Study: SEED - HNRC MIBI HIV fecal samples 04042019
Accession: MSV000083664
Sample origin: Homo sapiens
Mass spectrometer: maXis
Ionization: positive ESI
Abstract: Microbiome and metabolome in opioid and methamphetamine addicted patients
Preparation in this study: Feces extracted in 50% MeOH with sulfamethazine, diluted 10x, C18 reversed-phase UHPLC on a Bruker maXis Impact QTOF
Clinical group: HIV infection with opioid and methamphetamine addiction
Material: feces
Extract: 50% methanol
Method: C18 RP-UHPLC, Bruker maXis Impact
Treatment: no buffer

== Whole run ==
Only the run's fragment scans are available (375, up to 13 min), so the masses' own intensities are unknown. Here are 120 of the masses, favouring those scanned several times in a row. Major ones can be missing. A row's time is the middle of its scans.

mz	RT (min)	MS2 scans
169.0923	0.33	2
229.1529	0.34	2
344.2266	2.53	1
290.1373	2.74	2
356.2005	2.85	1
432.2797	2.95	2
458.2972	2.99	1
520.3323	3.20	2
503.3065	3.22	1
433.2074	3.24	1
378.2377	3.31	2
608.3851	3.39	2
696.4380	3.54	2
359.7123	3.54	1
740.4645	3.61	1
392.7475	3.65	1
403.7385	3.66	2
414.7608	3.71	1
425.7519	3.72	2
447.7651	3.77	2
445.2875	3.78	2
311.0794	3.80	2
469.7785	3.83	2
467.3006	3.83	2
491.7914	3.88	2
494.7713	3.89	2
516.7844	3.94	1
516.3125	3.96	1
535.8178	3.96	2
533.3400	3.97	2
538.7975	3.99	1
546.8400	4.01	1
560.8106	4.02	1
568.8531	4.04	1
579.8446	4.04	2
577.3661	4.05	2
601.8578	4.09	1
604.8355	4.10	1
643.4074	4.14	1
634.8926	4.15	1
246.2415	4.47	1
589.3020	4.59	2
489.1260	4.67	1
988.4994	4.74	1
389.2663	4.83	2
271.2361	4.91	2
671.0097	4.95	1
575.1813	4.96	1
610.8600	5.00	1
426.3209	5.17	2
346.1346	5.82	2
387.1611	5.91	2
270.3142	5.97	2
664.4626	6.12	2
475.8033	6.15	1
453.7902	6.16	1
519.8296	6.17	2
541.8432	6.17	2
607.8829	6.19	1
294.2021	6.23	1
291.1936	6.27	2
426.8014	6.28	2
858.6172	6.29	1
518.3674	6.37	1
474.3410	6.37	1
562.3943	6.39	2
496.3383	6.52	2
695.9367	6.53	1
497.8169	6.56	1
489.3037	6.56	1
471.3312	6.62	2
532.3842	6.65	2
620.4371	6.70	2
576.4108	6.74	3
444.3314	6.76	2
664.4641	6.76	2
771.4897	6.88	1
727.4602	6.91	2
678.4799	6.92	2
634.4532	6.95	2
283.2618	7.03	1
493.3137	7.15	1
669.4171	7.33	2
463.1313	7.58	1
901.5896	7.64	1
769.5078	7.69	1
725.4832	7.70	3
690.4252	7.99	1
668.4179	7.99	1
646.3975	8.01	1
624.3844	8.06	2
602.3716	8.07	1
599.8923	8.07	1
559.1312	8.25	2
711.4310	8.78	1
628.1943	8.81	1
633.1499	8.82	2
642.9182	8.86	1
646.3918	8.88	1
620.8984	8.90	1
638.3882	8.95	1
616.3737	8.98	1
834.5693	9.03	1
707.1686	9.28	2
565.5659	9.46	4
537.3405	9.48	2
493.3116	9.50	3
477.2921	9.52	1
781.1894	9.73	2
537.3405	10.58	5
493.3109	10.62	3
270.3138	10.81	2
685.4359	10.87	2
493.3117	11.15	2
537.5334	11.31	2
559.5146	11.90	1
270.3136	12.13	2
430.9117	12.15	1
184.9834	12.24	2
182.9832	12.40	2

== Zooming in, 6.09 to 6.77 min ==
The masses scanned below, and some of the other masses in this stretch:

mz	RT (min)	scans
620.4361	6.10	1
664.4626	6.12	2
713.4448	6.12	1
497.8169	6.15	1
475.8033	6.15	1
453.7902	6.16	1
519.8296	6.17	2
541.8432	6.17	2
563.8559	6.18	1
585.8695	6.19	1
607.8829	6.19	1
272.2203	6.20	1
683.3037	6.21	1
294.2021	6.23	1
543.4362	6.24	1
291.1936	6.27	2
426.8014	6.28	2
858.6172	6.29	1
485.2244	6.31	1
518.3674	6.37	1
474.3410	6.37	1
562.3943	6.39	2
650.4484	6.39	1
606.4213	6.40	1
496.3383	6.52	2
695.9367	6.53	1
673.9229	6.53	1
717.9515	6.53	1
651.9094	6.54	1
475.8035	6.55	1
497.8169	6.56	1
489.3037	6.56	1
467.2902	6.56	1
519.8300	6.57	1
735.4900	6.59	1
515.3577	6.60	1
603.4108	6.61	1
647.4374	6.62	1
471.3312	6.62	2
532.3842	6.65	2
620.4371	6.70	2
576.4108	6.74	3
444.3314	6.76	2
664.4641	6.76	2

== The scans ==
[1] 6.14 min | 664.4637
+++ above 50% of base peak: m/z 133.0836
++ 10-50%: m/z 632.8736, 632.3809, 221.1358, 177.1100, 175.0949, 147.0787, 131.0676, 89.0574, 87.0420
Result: Best ion formula, uncertain: C34H66NO11+. A better scan would help confirm this. Confidence 0.77.
Annotated peaks: m/z 221.1358 C10H21O5+ | m/z 175.0949 C8H15O4+ | m/z 147.0787 C10H11O+ | m/z 87.0420 C4H7O2+
Structure candidates for C34H62O11 [M+NH4]+, most likely first: Oxtoxynol-10, CC(C)(C)CC(C)(C)c1ccc(OCCOCCOCCOCCOCCOCCOCCOCCOCCOCCO)cc1 (11%) | CC(C)(C)c1ccc(OCCOCCOCCOCCOCCOCCOCCOCCOCCOCCO)c(C(C)(C)C)c1 (4%) | CCCCCCCCc1ccc(OCCOCCOCCOCCOCCOCCOCCOCCOCCOCCO)cc1 (3%) | something else (82%)

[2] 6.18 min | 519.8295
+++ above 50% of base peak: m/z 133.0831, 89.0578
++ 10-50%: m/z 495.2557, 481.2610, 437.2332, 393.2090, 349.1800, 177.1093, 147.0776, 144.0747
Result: By mass alone: 144.0747 C5H10N3O2+, 89.0578 C4H9O2+.

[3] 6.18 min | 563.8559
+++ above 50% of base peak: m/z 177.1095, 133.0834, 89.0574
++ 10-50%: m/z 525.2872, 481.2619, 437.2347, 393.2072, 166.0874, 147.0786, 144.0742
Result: By mass alone: 144.0742 C5H10N3O2+.

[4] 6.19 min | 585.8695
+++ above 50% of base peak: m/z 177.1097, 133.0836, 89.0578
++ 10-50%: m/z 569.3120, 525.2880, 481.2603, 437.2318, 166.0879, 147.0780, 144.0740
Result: By mass alone: 89.0578 C4H9O2+.

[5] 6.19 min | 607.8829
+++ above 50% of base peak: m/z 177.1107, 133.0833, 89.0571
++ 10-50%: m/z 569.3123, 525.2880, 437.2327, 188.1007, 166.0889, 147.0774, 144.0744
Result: By mass alone: 144.0744 C5H10N3O2+.

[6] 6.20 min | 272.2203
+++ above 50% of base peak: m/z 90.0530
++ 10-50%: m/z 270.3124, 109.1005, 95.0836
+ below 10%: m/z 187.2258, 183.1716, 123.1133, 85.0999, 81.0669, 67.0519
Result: Level 2: C15H29NO3 | [M+H]+ | CCCCCCCCCCCC(=O)NC(C)C(=O)O Branching and double-bond position are not determined by this spectrum.
Annotated peaks: m/z 183.1716 C12H23O+ | m/z 109.1005 C8H13+ | m/z 95.0836 C7H11+ | m/z 90.0530 C3H8NO2+ | m/z 85.0999 C6H13+

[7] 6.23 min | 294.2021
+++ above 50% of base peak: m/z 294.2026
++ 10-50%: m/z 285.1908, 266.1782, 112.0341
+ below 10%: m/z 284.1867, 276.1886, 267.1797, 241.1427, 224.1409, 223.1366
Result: Elutes with scan 6, and together they fit one molecule, C15H29NO3, as [M+H]+ there and [M+Na]+ here. So this ion is probably C15H29NNaO3+.

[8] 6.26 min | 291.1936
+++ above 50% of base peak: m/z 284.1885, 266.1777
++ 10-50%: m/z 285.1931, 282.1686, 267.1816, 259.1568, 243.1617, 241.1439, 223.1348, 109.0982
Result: Best ion formula, uncertain: C18H27O3+. The call may need more than this one scan. Some main peaks are unassigned, so the spectrum may be mixed.

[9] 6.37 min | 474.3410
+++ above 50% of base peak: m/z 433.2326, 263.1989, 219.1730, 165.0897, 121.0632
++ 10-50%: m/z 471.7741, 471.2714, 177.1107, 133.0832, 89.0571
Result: The ion is C25H48NO7+. A better scan would help confirm this. Some main peaks are unassigned, so the spectrum may be mixed.

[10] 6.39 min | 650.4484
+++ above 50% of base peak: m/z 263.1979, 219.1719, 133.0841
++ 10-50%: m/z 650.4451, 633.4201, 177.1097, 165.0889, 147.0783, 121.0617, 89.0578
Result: [M+NH4]+ of C33H60O11; a weak lead is CCCCCCCCOc1ccc(COCCOCCOCCOCCOCCOCCOCCOCCOCCO)cc1 or something close to it. Confidence 0.51. Class: Benzene and substituted derivatives.
Annotated peaks: m/z 650.4451 C33H64NO11+ precursor | m/z 263.1979 C17H27O2+ | m/z 219.1719 C15H23O+ | m/z 165.0889 C10H13O2+ | m/z 147.0783 C10H11O+ | m/z 89.0578 C4H9O2+

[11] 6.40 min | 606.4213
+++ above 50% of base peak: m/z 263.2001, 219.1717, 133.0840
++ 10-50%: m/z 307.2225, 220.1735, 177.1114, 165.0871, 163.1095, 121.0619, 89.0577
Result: Likely formula C31H56O10 ([M+NH4]+, ion C31H60NO10+). Confidence 0.96.
Annotated peaks: m/z 307.2225 C19H31O3+ | m/z 219.1717 C15H23O+ | m/z 163.1095 C11H15O+ | m/z 89.0577 C4H9O2+
Structure candidates for C31H56O10 [M+NH4]+, most likely first: CCCCCCCc1ccc(OCCOCCOCCOCCOCCOCCOCCOCCOCCO)cc1 (in silico) (11%) | CC(C)CC(C)(C)c1ccc(OCCOCCOCCOCCOCCOCCOCCOCCOCCO)cc1 (in silico) (6%) | something else (83%)

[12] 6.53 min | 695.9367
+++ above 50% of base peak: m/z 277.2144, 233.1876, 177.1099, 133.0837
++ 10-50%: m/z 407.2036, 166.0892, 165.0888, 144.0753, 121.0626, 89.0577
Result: By mass alone: 89.0577 C4H9O2+.

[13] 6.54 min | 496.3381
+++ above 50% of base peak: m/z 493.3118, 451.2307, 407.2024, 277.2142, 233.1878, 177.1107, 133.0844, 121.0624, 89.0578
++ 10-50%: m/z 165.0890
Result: Best ion formula, uncertain: C24H51NO7P+. Confidence 0.62. Class: Glycerophospholipids.
Annotated peaks: m/z 233.1878 C16H25O+ | m/z 165.0890 C10H13O2+ | m/z 121.0624 C8H9O+

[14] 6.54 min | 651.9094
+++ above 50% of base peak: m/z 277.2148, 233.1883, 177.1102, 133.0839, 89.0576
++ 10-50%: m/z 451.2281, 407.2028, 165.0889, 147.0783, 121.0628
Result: Not annotated.

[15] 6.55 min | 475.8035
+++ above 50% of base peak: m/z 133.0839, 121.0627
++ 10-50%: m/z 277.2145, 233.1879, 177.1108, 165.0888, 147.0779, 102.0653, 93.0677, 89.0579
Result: By mass alone: 89.0579 C4H9O2+.

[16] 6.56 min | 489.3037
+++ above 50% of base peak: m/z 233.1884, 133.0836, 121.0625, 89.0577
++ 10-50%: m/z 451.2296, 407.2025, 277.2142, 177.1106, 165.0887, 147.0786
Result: By mass alone: 89.0577 C4H9O2+. Formula candidates: C25H45O9+, score 0.39.

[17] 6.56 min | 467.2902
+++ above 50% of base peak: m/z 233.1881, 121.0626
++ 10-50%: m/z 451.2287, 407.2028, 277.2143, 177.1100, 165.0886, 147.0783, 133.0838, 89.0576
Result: Unknown.

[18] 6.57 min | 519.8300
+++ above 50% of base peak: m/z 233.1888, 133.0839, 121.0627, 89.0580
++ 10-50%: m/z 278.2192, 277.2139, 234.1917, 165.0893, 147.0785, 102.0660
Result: By mass alone: 89.0580 C4H9O2+.

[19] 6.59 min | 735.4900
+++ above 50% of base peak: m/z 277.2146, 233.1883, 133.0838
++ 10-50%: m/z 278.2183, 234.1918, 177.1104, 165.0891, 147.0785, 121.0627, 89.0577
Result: [M+H]+ of C38H70O13; a weak lead is CCCCCCCCc1ccc(OCCOCCOCCOCCOCCOCCOCCOCCOCCOCCOCCOCCO)cc1 or something close to it. Confidence 0.51.
Annotated peaks: m/z 277.2146 C18H29O2+ | m/z 233.1883 C16H25O+ | m/z 165.0891 C10H13O2+ | m/z 147.0785 C10H11O+ | m/z 121.0627 C8H9O+ | m/z 89.0577 C4H9O2+

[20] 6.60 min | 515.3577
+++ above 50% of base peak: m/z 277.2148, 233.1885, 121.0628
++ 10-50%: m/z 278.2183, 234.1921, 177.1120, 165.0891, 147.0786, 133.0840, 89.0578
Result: Tentatively CC(C)(C)CC(C)(C)c1ccc(OCCOCCOCCOCCOCCOCCOCCO)cc1 (C28H50O8, [M+H]+). Confidence 0.65. Class: Benzene and substituted derivatives.
Annotated peaks: m/z 277.2148 C18H29O2+ | m/z 233.1885 C16H25O+ | m/z 165.0891 C10H13O2+ | m/z 147.0786 C10H11O+ | m/z 121.0628 C8H9O+
Structure candidates for C28H50O8 [M+H]+, most likely first: CC(C)(C)CC(C)(C)c1ccc(OCCOCCOCCOCCOCCOCCOCCO)cc1 (65%) | CCCCCCCCc1ccc(OCCOCCOCCOCCOCCOCCOCCO)cc1 (3%) | something else (32%)

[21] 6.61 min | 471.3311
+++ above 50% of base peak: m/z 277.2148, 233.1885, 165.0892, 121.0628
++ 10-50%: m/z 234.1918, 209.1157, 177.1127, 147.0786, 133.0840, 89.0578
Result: Tentatively CC(C)(C)CC(C)(C)c1ccc(OCCOCCOCCOCCOCCOCCO)cc1 (C26H46O7, [M+H]+). Confidence 0.64. Class: Benzene and substituted derivatives.
Annotated peaks: m/z 277.2148 C18H29O2+ | m/z 233.1885 C16H25O+ | m/z 209.1157 C12H17O3+ | m/z 165.0892 C10H13O2+ | m/z 147.0786 C10H11O+ | m/z 121.0628 C8H9O+
Structure candidates for C26H46O7 [M+H]+, most likely first: CC(C)(C)CC(C)(C)c1ccc(OCCOCCOCCOCCOCCOCCO)cc1 (64%) | something else (36%)

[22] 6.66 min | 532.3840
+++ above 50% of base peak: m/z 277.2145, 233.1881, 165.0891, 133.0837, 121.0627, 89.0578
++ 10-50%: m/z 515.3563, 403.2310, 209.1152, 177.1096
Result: Appears at about the same time as scan 20, and together they fit one molecule, C28H50O8, as [M+H]+ there and [M+NH4]+ here. [M+NH4]+ of C28H50O8, probably CC(C)(C)CC(C)(C)c1ccc(OCCOCCOCCOCCOCCOCCOCCO)cc1. Confidence 0.76. Class: Benzene and substituted derivatives.
Annotated peaks: m/z 515.3563 C28H51O8+ | m/z 403.2310 C20H35O8+ from *c1ccc(OCCOCCOCCOCCOCCOCCOCCO)cc1 | m/z 277.2145 C18H29O2+ from *CCOCCOc1ccc(C(C)(C)CC(C)(C)C)cc1 | m/z 233.1881 C16H25O+ from *CCOc1ccc(C(C)(C)CC(C)(C)C)cc1 | m/z 209.1152 C12H17O3+ | m/z 165.0891 C10H13O2+ | m/z 121.0627 C8H9O+
Structure candidates for C28H50O8 [M+NH4]+, most likely first: CC(C)(C)CC(C)(C)c1ccc(OCCOCCOCCOCCOCCOCCOCCO)cc1 (76%) | something else (24%)

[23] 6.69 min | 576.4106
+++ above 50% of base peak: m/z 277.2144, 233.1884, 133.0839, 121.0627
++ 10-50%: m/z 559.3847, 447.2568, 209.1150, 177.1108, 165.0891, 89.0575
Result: Tentatively Anapoe-X-114, CC(C)(C)CC(C)(C)c1ccc(OCCOCCOCCOCCOCCOCCOCCOCCO)cc1 (C30H54O9, [M+NH4]+). Confidence 0.59. Class: Benzene and substituted derivatives.
Annotated peaks: m/z 447.2568 C22H39O9+ | m/z 277.2144 C18H29O2+ | m/z 233.1884 C16H25O+ | m/z 209.1150 C12H17O3+ | m/z 165.0891 C10H13O2+ | m/z 121.0627 C8H9O+
Structure candidates for C30H54O9 [M+NH4]+, most likely first: Anapoe-X-114, CC(C)(C)CC(C)(C)c1ccc(OCCOCCOCCOCCOCCOCCOCCOCCO)cc1 (59%) | something else (41%)

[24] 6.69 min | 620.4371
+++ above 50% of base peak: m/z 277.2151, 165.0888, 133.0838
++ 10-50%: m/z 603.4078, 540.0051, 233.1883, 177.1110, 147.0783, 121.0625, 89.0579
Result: [M+NH4]+ of C32H58O10; a weak lead is CCCCCCCCc1ccc(OCCOCCOCCOCCOCCOCCOCCOCCOCCO)cc1 or something close to it. Confidence 0.52. Class: Benzene and substituted derivatives.
Annotated peaks: m/z 603.4078 C32H59O10+ | m/z 277.2151 C18H29O2+ | m/z 233.1883 C16H25O+ | m/z 165.0888 C10H13O2+ | m/z 147.0783 C10H11O+ | m/z 121.0625 C8H9O+ | m/z 89.0579 C4H9O2+

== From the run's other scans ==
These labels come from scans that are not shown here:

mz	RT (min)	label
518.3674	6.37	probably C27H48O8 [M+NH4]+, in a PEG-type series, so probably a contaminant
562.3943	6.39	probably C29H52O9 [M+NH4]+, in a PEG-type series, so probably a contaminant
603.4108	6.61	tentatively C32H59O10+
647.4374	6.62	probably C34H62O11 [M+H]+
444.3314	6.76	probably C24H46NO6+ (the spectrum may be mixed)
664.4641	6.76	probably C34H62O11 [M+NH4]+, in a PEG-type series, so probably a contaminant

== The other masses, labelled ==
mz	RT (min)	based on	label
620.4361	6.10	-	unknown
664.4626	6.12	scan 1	tentatively C34H66NO11+
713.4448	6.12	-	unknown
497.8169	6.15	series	likely a PEG-type polymer or detergent, one of a series with steps of C2H4O
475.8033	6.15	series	likely a PEG-type polymer or detergent, one of a series with steps of C2H4O
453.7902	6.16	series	likely a PEG-type polymer or detergent, one of a series with steps of C2H4O
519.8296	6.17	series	likely a PEG-type polymer or detergent, one of a series with steps of C2H4O
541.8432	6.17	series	likely a PEG-type polymer or detergent, one of a series with steps of C2H4O
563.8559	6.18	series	likely a PEG-type polymer or detergent, one of a series with steps of C2H4O
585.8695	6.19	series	likely a PEG-type polymer or detergent, one of a series with steps of C2H4O
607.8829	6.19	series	likely a PEG-type polymer or detergent, one of a series with steps of C2H4O
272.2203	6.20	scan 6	putatively CCCCCCCCCCCC(=O)NC(C)C(=O)O or an isomer, C15H29NO3 [M+H]+
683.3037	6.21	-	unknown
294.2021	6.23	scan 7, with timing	probably [M+Na]+ of the molecule that gives 272.2203 (putatively CCCCCCCCCCCC(=O)NC(C)C(=O)O or an isomer)
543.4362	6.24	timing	probably [2M+H]+ of the molecule that gives 272.2203 (putatively CCCCCCCCCCCC(=O)NC(C)C(=O)O or an isomer)
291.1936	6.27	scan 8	tentatively C18H27O3+ (the spectrum may be mixed)
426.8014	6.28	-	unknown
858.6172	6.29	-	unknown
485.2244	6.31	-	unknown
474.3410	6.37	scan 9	probably C25H48NO7+ (the spectrum may be mixed), in a PEG-type series, so probably a contaminant
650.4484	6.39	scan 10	tentatively CCCCCCCCOc1ccc(COCCOCCOCCOCCOCCOCCOCCOCCOCCO)cc1 or an isomer, C33H60O11 [M+NH4]+, usually a lab contaminant
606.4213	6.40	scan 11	probably C31H56O10 [M+NH4]+, in a PEG-type series, so probably a contaminant
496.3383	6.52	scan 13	tentatively C24H51NO7P+
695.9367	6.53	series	likely a PEG-type polymer or detergent, one of a series with steps of C2H4O
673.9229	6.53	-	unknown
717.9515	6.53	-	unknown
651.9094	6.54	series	likely a PEG-type polymer or detergent, one of a series with steps of C2H4O
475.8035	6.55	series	likely a PEG-type polymer or detergent, one of a series with steps of C2H4O
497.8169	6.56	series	likely a PEG-type polymer or detergent, one of a series with steps of C2H4O
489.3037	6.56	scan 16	unknown
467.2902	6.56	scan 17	unknown
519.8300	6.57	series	likely a PEG-type polymer or detergent, one of a series with steps of C2H4O
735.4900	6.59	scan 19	tentatively CCCCCCCCc1ccc(OCCOCCOCCOCCOCCOCCOCCOCCOCCOCCOCCOCCO)cc1 or an isomer, C38H70O13 [M+H]+, usually a lab contaminant
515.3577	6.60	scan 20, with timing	probably [M+H]+ of the molecule that gives 532.3842 (C28H50O8), usually a lab contaminant
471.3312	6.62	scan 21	tentatively CC(C)(C)CC(C)(C)c1ccc(OCCOCCOCCOCCOCCOCCO)cc1, C26H46O7 [M+H]+, usually a lab contaminant
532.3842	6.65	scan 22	likely CC(C)(C)CC(C)(C)c1ccc(OCCOCCOCCOCCOCCOCCOCCO)cc1, C28H50O8 [M+NH4]+, usually a lab contaminant
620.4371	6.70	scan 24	tentatively CCCCCCCCc1ccc(OCCOCCOCCOCCOCCOCCOCCOCCOCCO)cc1 or an isomer, C32H58O10 [M+NH4]+, usually a lab contaminant
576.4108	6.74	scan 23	tentatively Anapoe-X-114, C30H54O9 [M+NH4]+, usually a lab contaminant

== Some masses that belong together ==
- At 6.20 min, 3 masses probably come from one molecule, putatively CCCCCCCCCCCC(=O)NC(C)C(=O)O or an isomer (C15H29NO3): 272.2203 [M+H]+, 294.2021 [M+Na]+ and 543.4362 [2M+H]+.
- At 6.65 min, 2 masses probably come from one molecule, likely CC(C)(C)CC(C)(C)c1ccc(OCCOCCOCCOCCOCCOCCOCCO)cc1 (C28H50O8), usually a lab contaminant: 532.3842 [M+NH4]+ and 515.3577 [M+H]+.